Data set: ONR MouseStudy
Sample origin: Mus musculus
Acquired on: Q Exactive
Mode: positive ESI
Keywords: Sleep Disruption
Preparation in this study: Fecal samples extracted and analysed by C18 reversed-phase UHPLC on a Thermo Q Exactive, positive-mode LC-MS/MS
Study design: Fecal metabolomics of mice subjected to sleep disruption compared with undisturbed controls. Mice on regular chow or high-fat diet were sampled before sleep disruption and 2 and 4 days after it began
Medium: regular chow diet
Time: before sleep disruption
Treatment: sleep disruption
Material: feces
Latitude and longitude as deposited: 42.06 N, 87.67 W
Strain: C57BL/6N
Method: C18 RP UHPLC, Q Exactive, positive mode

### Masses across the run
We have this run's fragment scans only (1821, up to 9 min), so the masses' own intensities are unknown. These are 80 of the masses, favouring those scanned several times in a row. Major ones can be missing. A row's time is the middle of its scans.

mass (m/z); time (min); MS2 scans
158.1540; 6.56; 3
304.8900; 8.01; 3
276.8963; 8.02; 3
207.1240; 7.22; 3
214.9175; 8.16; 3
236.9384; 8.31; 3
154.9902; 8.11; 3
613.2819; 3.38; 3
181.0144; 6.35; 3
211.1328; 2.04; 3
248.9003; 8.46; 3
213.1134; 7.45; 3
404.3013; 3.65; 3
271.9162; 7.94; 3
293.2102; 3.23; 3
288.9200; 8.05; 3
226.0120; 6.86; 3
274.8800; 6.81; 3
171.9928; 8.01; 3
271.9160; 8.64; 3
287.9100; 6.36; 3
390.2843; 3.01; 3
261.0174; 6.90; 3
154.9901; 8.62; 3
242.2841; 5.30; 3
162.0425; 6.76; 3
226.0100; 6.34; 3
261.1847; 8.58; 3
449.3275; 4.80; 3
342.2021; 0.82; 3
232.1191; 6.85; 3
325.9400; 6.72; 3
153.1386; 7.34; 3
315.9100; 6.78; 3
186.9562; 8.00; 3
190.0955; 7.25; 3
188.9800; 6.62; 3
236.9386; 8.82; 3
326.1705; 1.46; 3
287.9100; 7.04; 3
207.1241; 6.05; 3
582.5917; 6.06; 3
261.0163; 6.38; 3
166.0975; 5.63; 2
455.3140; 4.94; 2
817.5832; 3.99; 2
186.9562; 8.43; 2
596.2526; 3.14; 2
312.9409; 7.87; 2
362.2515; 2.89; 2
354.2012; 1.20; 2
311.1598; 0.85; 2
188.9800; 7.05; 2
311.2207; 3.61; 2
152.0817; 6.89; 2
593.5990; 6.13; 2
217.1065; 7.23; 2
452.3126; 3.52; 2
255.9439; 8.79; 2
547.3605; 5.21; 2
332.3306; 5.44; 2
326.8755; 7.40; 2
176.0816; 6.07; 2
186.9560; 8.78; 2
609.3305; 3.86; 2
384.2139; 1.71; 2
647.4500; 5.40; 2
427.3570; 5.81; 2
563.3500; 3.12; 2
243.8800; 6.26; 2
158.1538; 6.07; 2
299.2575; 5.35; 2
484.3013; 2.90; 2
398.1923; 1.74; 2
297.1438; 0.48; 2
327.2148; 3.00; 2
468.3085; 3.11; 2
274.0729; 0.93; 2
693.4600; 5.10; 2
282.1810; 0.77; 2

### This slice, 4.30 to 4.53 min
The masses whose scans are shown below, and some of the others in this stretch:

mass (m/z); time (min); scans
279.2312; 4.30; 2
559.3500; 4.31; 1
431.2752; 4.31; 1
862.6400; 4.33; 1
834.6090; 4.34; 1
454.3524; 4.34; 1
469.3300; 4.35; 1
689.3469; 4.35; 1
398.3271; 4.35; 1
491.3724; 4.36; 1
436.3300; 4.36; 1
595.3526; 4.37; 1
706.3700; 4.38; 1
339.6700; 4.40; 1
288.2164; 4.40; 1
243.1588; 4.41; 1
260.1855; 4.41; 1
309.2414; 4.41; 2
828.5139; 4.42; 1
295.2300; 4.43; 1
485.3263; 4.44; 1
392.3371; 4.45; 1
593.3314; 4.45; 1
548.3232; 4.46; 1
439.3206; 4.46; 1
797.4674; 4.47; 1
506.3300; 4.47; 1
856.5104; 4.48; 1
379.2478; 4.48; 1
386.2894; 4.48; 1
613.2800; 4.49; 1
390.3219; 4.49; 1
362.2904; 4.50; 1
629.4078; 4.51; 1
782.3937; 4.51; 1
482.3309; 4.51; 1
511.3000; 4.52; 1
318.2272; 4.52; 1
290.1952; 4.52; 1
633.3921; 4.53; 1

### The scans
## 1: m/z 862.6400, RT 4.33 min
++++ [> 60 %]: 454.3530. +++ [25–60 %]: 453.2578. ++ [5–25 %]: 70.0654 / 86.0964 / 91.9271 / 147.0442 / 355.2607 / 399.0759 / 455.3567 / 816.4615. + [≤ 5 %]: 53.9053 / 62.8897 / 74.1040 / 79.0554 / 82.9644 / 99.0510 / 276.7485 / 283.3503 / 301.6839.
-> Small ions: 86.0964 C5H12N+, 70.0654 C4H8N+. No confident formula. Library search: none.

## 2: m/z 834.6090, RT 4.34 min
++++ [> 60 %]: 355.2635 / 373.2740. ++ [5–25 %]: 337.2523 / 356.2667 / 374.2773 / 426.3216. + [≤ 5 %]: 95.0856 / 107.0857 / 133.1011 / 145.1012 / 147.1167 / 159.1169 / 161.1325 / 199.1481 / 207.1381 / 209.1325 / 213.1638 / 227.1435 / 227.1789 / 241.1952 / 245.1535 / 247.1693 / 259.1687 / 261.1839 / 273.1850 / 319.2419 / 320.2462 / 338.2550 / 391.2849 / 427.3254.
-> Ion formula C48H84NO10+; adduct and structure open. (p = 0.95).
Fragment ions:
245.1535: C16H21O2+
337.2523: C24H33O+
355.2635: C24H35O2+
373.2740: C24H37O3+
391.2849: C24H39O4+
426.3216: C24H44NO5+

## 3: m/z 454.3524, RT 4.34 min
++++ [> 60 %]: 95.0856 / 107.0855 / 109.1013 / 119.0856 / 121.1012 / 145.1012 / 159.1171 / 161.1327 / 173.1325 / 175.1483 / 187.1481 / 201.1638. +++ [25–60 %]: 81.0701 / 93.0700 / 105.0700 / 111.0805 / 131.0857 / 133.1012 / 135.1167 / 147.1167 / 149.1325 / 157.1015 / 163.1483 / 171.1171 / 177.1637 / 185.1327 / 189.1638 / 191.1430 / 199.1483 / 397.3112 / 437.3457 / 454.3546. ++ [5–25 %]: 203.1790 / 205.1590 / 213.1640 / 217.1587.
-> Ion formula C26H48NO5+; adduct and structure open. (p = 1.00).
Fragment ions:
81.0701: C6H9+
93.0700: C7H9+
95.0856: C7H11+
105.0700: C8H9+
107.0855: C8H11+
109.1013: C8H13+
111.0805: C7H11O+
119.0856: C9H11+
131.0857: C10H11+
133.1012: C10H13+
135.1167: C10H15+
145.1012: C11H13+
147.1167: C11H15+
149.1325: C11H17+
157.1015: C12H13+
159.1171: C12H15+
161.1327: C12H17+
163.1483: C12H19+
171.1171: C13H15+
173.1325: C13H17+
175.1483: C13H19+
177.1637: C13H21+
185.1327: C14H17+
187.1481: C14H19+
189.1638: C14H21+
191.1430: C13H19O+
199.1483: C15H19+
201.1638: C15H21+
203.1790: C15H23+
205.1590: C14H21O+
213.1640: C16H21+
217.1587: C15H21O+
454.3546: C26H48NO5+ precursor

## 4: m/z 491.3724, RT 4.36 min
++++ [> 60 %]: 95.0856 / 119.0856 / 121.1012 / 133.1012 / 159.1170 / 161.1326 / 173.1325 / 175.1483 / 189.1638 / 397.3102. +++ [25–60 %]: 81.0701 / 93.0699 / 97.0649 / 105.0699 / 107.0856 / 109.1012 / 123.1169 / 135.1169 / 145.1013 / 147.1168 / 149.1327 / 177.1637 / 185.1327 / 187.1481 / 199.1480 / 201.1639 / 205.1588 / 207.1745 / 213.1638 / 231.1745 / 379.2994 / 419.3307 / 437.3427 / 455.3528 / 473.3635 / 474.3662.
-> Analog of Protopanaxatriol (CC(C)=CCCC(C)(O)C1CCC2(C)C1C(O)CC1C3(C)CCC(O)C(C)(C)C3C(O)CC12C); mass difference +13.9793, +O -H2. 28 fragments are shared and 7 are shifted. So [M+H]+ of C30H50O5. The formula is firmer than the structure.
Fragment ions:
81.0701: C6H9+
93.0699: C7H9+
95.0856: C7H11+
97.0649: C6H9O+
105.0699: C8H9+
107.0856: C8H11+
109.1012: C8H13+
119.0856: C9H11+
123.1169: C9H15+
133.1012: C10H13+
135.1169: C10H15+
145.1013: C11H13+
147.1168: C11H15+
149.1327: C11H17+
159.1170: C12H15+
161.1326: C12H17+
173.1325: C13H17+
175.1483: C13H19+
185.1327: C14H17+
187.1481: C14H19+
189.1638: C14H21+
205.1588: C14H21O+
207.1745: C14H23O+
231.1745: C16H23O+
419.3307: C30H43O+
437.3427: C30H45O2+ (3 H2O lost)
455.3528: C30H47O3+ (2 H2O lost)
473.3635: C30H49O4+ (H2O lost)

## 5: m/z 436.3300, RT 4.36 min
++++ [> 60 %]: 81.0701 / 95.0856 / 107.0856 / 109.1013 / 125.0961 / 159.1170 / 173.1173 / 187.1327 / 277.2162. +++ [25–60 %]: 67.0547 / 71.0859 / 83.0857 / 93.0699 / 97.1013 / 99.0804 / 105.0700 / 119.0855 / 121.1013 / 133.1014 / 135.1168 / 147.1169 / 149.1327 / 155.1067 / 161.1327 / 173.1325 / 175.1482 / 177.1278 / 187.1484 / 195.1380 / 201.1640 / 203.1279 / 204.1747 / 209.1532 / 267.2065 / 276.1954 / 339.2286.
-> Ion formula C22H46NO7+; adduct and structure open. (p = 0.92).
Fragment ions:
67.0547: C5H7+
71.0859: C5H11+
81.0701: C6H9+
83.0857: C6H11+
93.0699: C7H9+
95.0856: C7H11+
97.1013: C7H13+
99.0804: C6H11O+
105.0700: C8H9+
107.0856: C8H11+
109.1013: C8H13+
119.0855: C9H11+
125.0961: C8H13O+
133.1014: C10H13+
135.1168: C10H15+
147.1169: C11H15+
149.1327: C11H17+
155.1067: C9H15O2+
159.1170: C12H15+
161.1327: C12H17+
173.1173: C9H17O3+
173.1325: C13H17+
175.1482: C13H19+
177.1278: C12H17O+
187.1327: C10H19O3+
187.1484: C14H19+
195.1380: C12H19O2+
201.1640: C15H21+
203.1279: C10H19O4+
204.1747: C14H22N+
209.1532: C13H21O2+

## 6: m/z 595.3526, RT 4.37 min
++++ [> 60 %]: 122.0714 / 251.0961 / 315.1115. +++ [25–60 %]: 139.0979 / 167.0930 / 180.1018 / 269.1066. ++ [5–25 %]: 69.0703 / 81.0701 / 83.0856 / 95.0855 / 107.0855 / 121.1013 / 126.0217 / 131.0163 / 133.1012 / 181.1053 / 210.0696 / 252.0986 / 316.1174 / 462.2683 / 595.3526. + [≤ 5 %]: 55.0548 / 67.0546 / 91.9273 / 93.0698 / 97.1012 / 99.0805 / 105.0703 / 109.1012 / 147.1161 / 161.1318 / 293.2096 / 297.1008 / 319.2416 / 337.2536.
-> Small ions: 133.1012 C10H13+, 107.0855 C8H11+, 95.0855 C7H11+, 83.0856 C6H11+, 81.0701 C6H9+, 69.0703 C5H9+. No confident formula. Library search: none.

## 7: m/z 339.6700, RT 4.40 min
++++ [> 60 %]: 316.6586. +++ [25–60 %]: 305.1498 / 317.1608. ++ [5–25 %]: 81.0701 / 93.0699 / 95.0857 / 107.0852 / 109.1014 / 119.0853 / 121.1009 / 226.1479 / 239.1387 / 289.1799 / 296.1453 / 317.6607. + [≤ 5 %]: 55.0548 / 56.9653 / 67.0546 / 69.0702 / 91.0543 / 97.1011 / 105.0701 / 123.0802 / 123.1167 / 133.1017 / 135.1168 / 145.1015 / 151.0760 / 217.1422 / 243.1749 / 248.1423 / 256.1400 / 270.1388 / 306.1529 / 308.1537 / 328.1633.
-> Small ions: 119.0853 C9H11+, 109.1014 C8H13+, 107.0852 C8H11+, 95.0857 C7H11+, 93.0699 C7H9+, 81.0701 C6H9+. No confident formula. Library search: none.

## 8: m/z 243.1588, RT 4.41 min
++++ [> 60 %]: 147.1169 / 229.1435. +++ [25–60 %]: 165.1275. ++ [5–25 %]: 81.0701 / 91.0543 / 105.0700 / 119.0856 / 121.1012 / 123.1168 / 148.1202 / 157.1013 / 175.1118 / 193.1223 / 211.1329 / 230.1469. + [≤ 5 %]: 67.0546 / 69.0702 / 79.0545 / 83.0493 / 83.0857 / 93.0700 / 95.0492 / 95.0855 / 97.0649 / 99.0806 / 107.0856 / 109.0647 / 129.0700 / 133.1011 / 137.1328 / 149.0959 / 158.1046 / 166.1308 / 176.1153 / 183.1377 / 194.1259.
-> Tentatively the lipid FA 12:2;O2 methyl ester (C13H22O4, [M+H]+). (p = 0.55).
Fragment ions:
81.0701: C6H9+ (C7H14O4 lost)
91.0543: C7H7+
97.0649: C6H9O+ (C7H14O3 lost)
105.0700: C8H9+
107.0856: C8H11+ (C5H12O4 lost)
119.0856: C9H11+
123.1168: C9H15+ (C4H8O4 lost)
133.1011: C10H13+
147.1169: C11H15+
157.1013: C12H13+
165.1275: C11H17O+ (C2H6O3 lost)
175.1118: C12H15O+
193.1223: C12H17O2+
211.1329: C12H19O3+ (CH4O lost)
229.1435: C12H21O4+ (CH2 lost)

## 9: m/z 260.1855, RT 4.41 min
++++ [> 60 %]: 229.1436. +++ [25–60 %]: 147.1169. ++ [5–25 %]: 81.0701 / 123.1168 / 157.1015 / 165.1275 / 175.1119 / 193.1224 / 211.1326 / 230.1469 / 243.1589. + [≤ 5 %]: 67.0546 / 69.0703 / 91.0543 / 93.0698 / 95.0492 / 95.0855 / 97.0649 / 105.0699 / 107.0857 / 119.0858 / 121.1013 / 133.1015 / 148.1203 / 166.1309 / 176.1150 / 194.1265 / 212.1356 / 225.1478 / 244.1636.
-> Appears at about the same time as scan 8, and together they fit one molecule, C13H22O4, as [M+H]+ there and [M+NH4]+ here. The ion is then C13H26NO4+.
Fragment ions:
81.0701: C6H9+ (C7H17NO4 lost)
119.0858: C9H11+
123.1168: C9H15+ (C4H11NO4 lost)
147.1169: C11H15+
157.1015: C12H13+
165.1275: C11H17O+
175.1119: C12H15O+
193.1224: C12H17O2+
211.1326: C12H19O3+
229.1436: C12H21O4+ (CH5N lost)
243.1589: C13H23O4+ (NH3 lost)

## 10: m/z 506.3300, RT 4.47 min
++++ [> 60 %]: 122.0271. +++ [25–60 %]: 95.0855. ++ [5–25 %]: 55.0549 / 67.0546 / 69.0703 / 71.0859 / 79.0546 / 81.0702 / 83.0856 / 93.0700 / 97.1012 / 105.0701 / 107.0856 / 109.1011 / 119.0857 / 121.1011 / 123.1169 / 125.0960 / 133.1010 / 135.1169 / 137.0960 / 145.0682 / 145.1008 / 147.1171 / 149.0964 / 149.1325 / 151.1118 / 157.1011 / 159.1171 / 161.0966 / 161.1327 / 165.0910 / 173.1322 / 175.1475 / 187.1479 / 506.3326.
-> Best ion formula, uncertain: C29H48NO4S+. (p = 0.53).
Fragment ions:
55.0549: C4H7+
67.0546: C5H7+
69.0703: C5H9+
71.0859: C5H11+
79.0546: C6H7+
81.0702: C6H9+
83.0856: C6H11+
93.0700: C7H9+
95.0855: C7H11+
97.1012: C7H13+
105.0701: C8H9+
107.0856: C8H11+
109.1011: C8H13+
119.0857: C9H11+
122.0271: C3H8NO2S+
123.1169: C9H15+
125.0960: C8H13O+
133.1010: C10H13+
135.1169: C10H15+
137.0960: C9H13O+
145.0682: C7H13OS+
145.1008: C11H13+
147.1171: C11H15+
149.0964: C10H13O+
149.1325: C11H17+
151.1118: C10H15O+
157.1011: C12H13+
159.1171: C12H15+
161.0966: C11H13O+
161.1327: C12H17+
165.0910: C10H13O2+
173.1322: C13H17+
175.1475: C13H19+
187.1479: C14H19+
506.3326: C29H48NO4S+ precursor

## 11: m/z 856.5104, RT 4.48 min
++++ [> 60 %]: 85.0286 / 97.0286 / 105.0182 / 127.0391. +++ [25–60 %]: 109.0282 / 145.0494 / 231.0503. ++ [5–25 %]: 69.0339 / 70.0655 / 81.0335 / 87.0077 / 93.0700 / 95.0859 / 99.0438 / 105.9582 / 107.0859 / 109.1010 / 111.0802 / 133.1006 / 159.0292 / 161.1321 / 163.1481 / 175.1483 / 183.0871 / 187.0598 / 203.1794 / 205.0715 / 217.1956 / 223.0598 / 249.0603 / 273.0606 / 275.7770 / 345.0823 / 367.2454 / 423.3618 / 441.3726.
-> Small ions: 163.1481 C12H19+, 161.1321 C12H17+, 133.1006 C10H13+, 109.1010 C8H13+, 107.0859 C8H11+, 105.0182 C3H5O4+, 95.0859 C7H11+, 93.0700 C7H9+, 87.0077 C3H3O3+, 85.0286 C4H5O2+, 70.0655 C4H8N+. No confident formula. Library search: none.

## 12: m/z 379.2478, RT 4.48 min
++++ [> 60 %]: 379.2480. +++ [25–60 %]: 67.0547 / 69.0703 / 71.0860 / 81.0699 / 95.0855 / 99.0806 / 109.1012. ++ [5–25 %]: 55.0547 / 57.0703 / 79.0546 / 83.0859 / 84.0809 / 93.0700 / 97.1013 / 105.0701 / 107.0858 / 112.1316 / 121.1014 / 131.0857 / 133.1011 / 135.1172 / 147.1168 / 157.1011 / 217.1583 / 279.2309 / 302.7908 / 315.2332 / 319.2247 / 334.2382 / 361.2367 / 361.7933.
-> Precursor ion composition C22H35O5+; no structure assigned.
Fragment ions:
55.0547: C4H7+
57.0703: C4H9+
67.0547: C5H7+
69.0703: C5H9+
71.0860: C5H11+
79.0546: C6H7+
81.0699: C6H9+
83.0859: C6H11+
93.0700: C7H9+
95.0855: C7H11+
97.1013: C7H13+
99.0806: C6H11O+
105.0701: C8H9+
107.0858: C8H11+
109.1012: C8H13+
131.0857: C10H11+
133.1011: C10H13+
135.1172: C10H15+
147.1168: C11H15+
157.1011: C12H13+
217.1583: C15H21O+ (C7H14O4 lost)
279.2309: C18H31O2+ (C4H4O3 lost)
315.2332: C21H31O2+ (CH2O2 + H2O lost)
319.2247: C20H31O3+ (C2H4O2 lost)
361.2367: C22H33O4+ (H2O lost)
379.2480: C22H35O5+ precursor

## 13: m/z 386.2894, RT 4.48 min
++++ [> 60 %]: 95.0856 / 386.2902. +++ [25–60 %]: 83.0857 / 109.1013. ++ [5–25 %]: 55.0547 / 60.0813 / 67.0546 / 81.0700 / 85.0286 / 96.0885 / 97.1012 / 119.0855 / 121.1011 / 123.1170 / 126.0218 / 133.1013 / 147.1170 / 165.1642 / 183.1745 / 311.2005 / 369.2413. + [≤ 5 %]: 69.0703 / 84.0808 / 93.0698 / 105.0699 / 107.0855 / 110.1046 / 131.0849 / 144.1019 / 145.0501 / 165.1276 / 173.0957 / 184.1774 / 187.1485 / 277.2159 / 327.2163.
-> Ion formula C21H40NO5+; adduct and structure open. (p = 1.00).
Fragment ions:
55.0547: C4H7+
60.0813: C3H10N+
67.0546: C5H7+
81.0700: C6H9+
83.0857: C6H11+
85.0286: C4H5O2+
93.0698: C7H9+
95.0856: C7H11+
97.1012: C7H13+
105.0699: C8H9+
107.0855: C8H11+
109.1013: C8H13+
119.0855: C9H11+
123.1170: C9H15+
133.1013: C10H13+
144.1019: C7H14NO2+
147.1170: C11H15+
165.1276: C11H17O+
165.1642: C12H21+
183.1745: C12H23O+
386.2902: C21H40NO5+ precursor

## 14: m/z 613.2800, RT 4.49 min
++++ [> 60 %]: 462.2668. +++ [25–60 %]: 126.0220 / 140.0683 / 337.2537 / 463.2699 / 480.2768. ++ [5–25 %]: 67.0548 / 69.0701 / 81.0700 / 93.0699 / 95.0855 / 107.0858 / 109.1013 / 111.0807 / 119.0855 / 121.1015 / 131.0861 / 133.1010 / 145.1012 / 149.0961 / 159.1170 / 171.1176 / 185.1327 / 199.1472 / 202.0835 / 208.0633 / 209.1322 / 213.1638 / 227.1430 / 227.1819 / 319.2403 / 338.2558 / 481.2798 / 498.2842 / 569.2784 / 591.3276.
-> Tentatively 3-Sulfocholyltaurine, CC(CCC(=O)NCCS(=O)(=O)O)C1CCC2C3C(O)CC4CC(OS(=O)(=O)O)CCC4(C)C3CC(O)C12C or a related isomer (C26H45NO10S2, [M+NH4]+). (p = 0.52).
Candidates for C26H45NO10S2 [M+NH4]+, with the chance of each:
3-Sulfocholyltaurine, CC(CCC(=O)NCCS(=O)(=O)O)C1CCC2C3C(O)CC4CC(OS(=O)(=O)O)CCC4(C)C3CC(O)C12C: 0.27
CC(CCC(=O)NCCS(=O)(=O)O)C1CCC2C3C(OS(=O)(=O)O)CC4CC(O)CCC4(C)C3CC(O)C12C: 0.14
CC(CCC(=O)NCCS(=O)(=O)O)C1CCC2C3C(O)CC4CC(O)CCC4(C)C3CC(OS(=O)(=O)O)C12C (in silico): 0.03
something else: 0.56
Fragment ions:
67.0548: C5H7+
69.0701: C5H9+
81.0700: C6H9+
93.0699: C7H9+
95.0855: C7H11+
107.0858: C8H11+
109.1013: C8H13+
111.0807: C7H11O+
119.0855: C9H11+
126.0220: C2H8NO3S+
131.0861: C10H11+
133.1010: C10H13+
145.1012: C11H13+
149.0961: C10H13O+
159.1170: C12H15+
171.1176: C13H15+
185.1327: C14H17+
199.1472: C15H19+
208.0633: C7H14NO4S+
213.1638: C16H21+
227.1430: C16H19O+
227.1819: C14H27S+
462.2668: C22H40NO9+ (C4H9NOS2 lost)

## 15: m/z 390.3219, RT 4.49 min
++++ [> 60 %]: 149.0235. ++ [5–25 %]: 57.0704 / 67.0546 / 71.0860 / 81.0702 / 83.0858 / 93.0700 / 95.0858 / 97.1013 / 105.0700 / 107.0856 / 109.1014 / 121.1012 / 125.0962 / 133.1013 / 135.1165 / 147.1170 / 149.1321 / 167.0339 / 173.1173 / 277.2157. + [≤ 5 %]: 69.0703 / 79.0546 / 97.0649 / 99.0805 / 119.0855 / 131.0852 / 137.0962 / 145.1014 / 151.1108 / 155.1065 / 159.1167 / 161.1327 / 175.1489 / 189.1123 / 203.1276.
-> Small ions: 149.1321 C11H17+, 147.1170 C11H15+, 135.1165 C10H15+, 133.1013 C10H13+, 109.1014 C8H13+, 107.0856 C8H11+, 105.0700 C8H9+, 97.1013 C7H13+, 95.0858 C7H11+, 93.0700 C7H9+, 83.0858 C6H11+, 81.0702 C6H9+, 71.0860 C5H11+, 67.0546 C5H7+, 57.0704 C4H9+. No confident formula. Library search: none.

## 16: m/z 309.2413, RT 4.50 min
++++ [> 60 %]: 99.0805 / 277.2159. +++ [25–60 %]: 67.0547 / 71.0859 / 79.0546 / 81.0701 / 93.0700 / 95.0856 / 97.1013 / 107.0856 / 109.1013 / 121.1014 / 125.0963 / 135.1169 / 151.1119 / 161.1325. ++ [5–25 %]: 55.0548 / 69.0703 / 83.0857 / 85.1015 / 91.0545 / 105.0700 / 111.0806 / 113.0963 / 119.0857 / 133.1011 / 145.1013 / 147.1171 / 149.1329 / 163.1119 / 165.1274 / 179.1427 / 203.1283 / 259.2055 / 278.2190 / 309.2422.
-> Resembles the [M+H]+ spectrum of FA 18:3;O (m/z 295.2268); the precursor differs by +CH2. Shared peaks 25, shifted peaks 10. Formula C19H32O3, [M+H]+. Probably one more CH2 (methylated form or homolog); the site is not known. The scaffold is a hypothesis.
Fragment ions:
55.0548: C4H7+
67.0547: C5H7+
69.0703: C5H9+
71.0859: C5H11+
79.0546: C6H7+
81.0701: C6H9+
83.0857: C6H11+
85.1015: C6H13+
91.0545: C7H7+
93.0700: C7H9+
95.0856: C7H11+
97.1013: C7H13+
99.0805: C6H11O+
105.0700: C8H9+
107.0856: C8H11+
109.1013: C8H13+
111.0806: C7H11O+ (C12H22O2 lost)
113.0963: C7H13O+ (C12H20O2 lost)
119.0857: C9H11+ (C10H22O3 lost)
125.0963: C8H13O+ (C11H20O2 lost)
133.1011: C10H13+ (C9H20O3 lost)
135.1169: C10H15+ (C9H18O3 lost)
145.1013: C11H13+
147.1171: C11H15+ (C8H18O3 lost)
149.1329: C11H17+ (C8H16O3 lost)
151.1119: C10H15O+ (C9H18O2 lost)
161.1325: C12H17+ (C7H16O3 lost)
163.1119: C11H15O+ (C8H18O2 lost)
165.1274: C11H17O+ (C8H16O2 lost)
179.1427: C12H19O+ (C7H14O2 lost)
277.2159: C18H29O2+ (CH4O lost)
309.2422: C19H33O3+ precursor

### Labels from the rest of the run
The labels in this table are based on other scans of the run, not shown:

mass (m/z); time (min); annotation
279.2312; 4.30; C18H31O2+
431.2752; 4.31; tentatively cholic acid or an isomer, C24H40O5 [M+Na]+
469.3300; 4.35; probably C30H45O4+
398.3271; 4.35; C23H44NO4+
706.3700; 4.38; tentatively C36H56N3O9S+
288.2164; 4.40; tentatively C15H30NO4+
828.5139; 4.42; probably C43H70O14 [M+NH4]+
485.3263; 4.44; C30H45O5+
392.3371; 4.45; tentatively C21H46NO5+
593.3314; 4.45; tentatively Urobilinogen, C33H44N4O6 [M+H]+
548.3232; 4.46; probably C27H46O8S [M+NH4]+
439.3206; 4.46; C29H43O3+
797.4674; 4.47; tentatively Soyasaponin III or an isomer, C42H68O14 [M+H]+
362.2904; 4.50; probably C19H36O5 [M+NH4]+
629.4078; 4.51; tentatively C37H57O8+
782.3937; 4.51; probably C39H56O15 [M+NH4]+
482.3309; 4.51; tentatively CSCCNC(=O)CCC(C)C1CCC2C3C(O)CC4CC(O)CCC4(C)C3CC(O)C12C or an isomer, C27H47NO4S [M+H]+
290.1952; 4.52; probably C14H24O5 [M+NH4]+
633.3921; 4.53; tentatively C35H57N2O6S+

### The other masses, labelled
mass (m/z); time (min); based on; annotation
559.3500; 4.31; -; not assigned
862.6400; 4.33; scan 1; not assigned
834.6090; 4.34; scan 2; C48H84NO10+
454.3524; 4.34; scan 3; C26H48NO5+
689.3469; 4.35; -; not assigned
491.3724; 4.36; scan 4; probably C30H50O5 [M+H]+
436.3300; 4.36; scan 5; C22H46NO7+
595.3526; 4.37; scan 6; not assigned
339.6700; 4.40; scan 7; not assigned
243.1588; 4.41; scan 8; tentatively FA 12:2;O2 methyl ester, C13H22O4 [M+H]+
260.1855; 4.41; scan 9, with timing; probably [M+NH4]+ of the molecule that gives 243.1588 (tentatively FA 12:2;O2 methyl ester)
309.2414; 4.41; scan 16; probably C19H32O3 [M+H]+
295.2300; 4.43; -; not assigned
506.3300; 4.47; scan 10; tentatively C29H48NO4S+
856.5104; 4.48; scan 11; not assigned
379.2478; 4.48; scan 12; C22H35O5+
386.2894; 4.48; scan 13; C21H40NO5+
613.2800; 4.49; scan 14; tentatively 3-Sulfocholyltaurine or an isomer, C26H45NO10S2 [M+NH4]+
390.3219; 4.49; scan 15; not assigned
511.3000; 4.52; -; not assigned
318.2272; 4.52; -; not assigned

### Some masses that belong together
- At 4.41 min, 2 masses probably come from one molecule, tentatively FA 12:2;O2 methyl ester (C13H22O4): 243.1588 [M+H]+ and 260.1855 [M+NH4]+.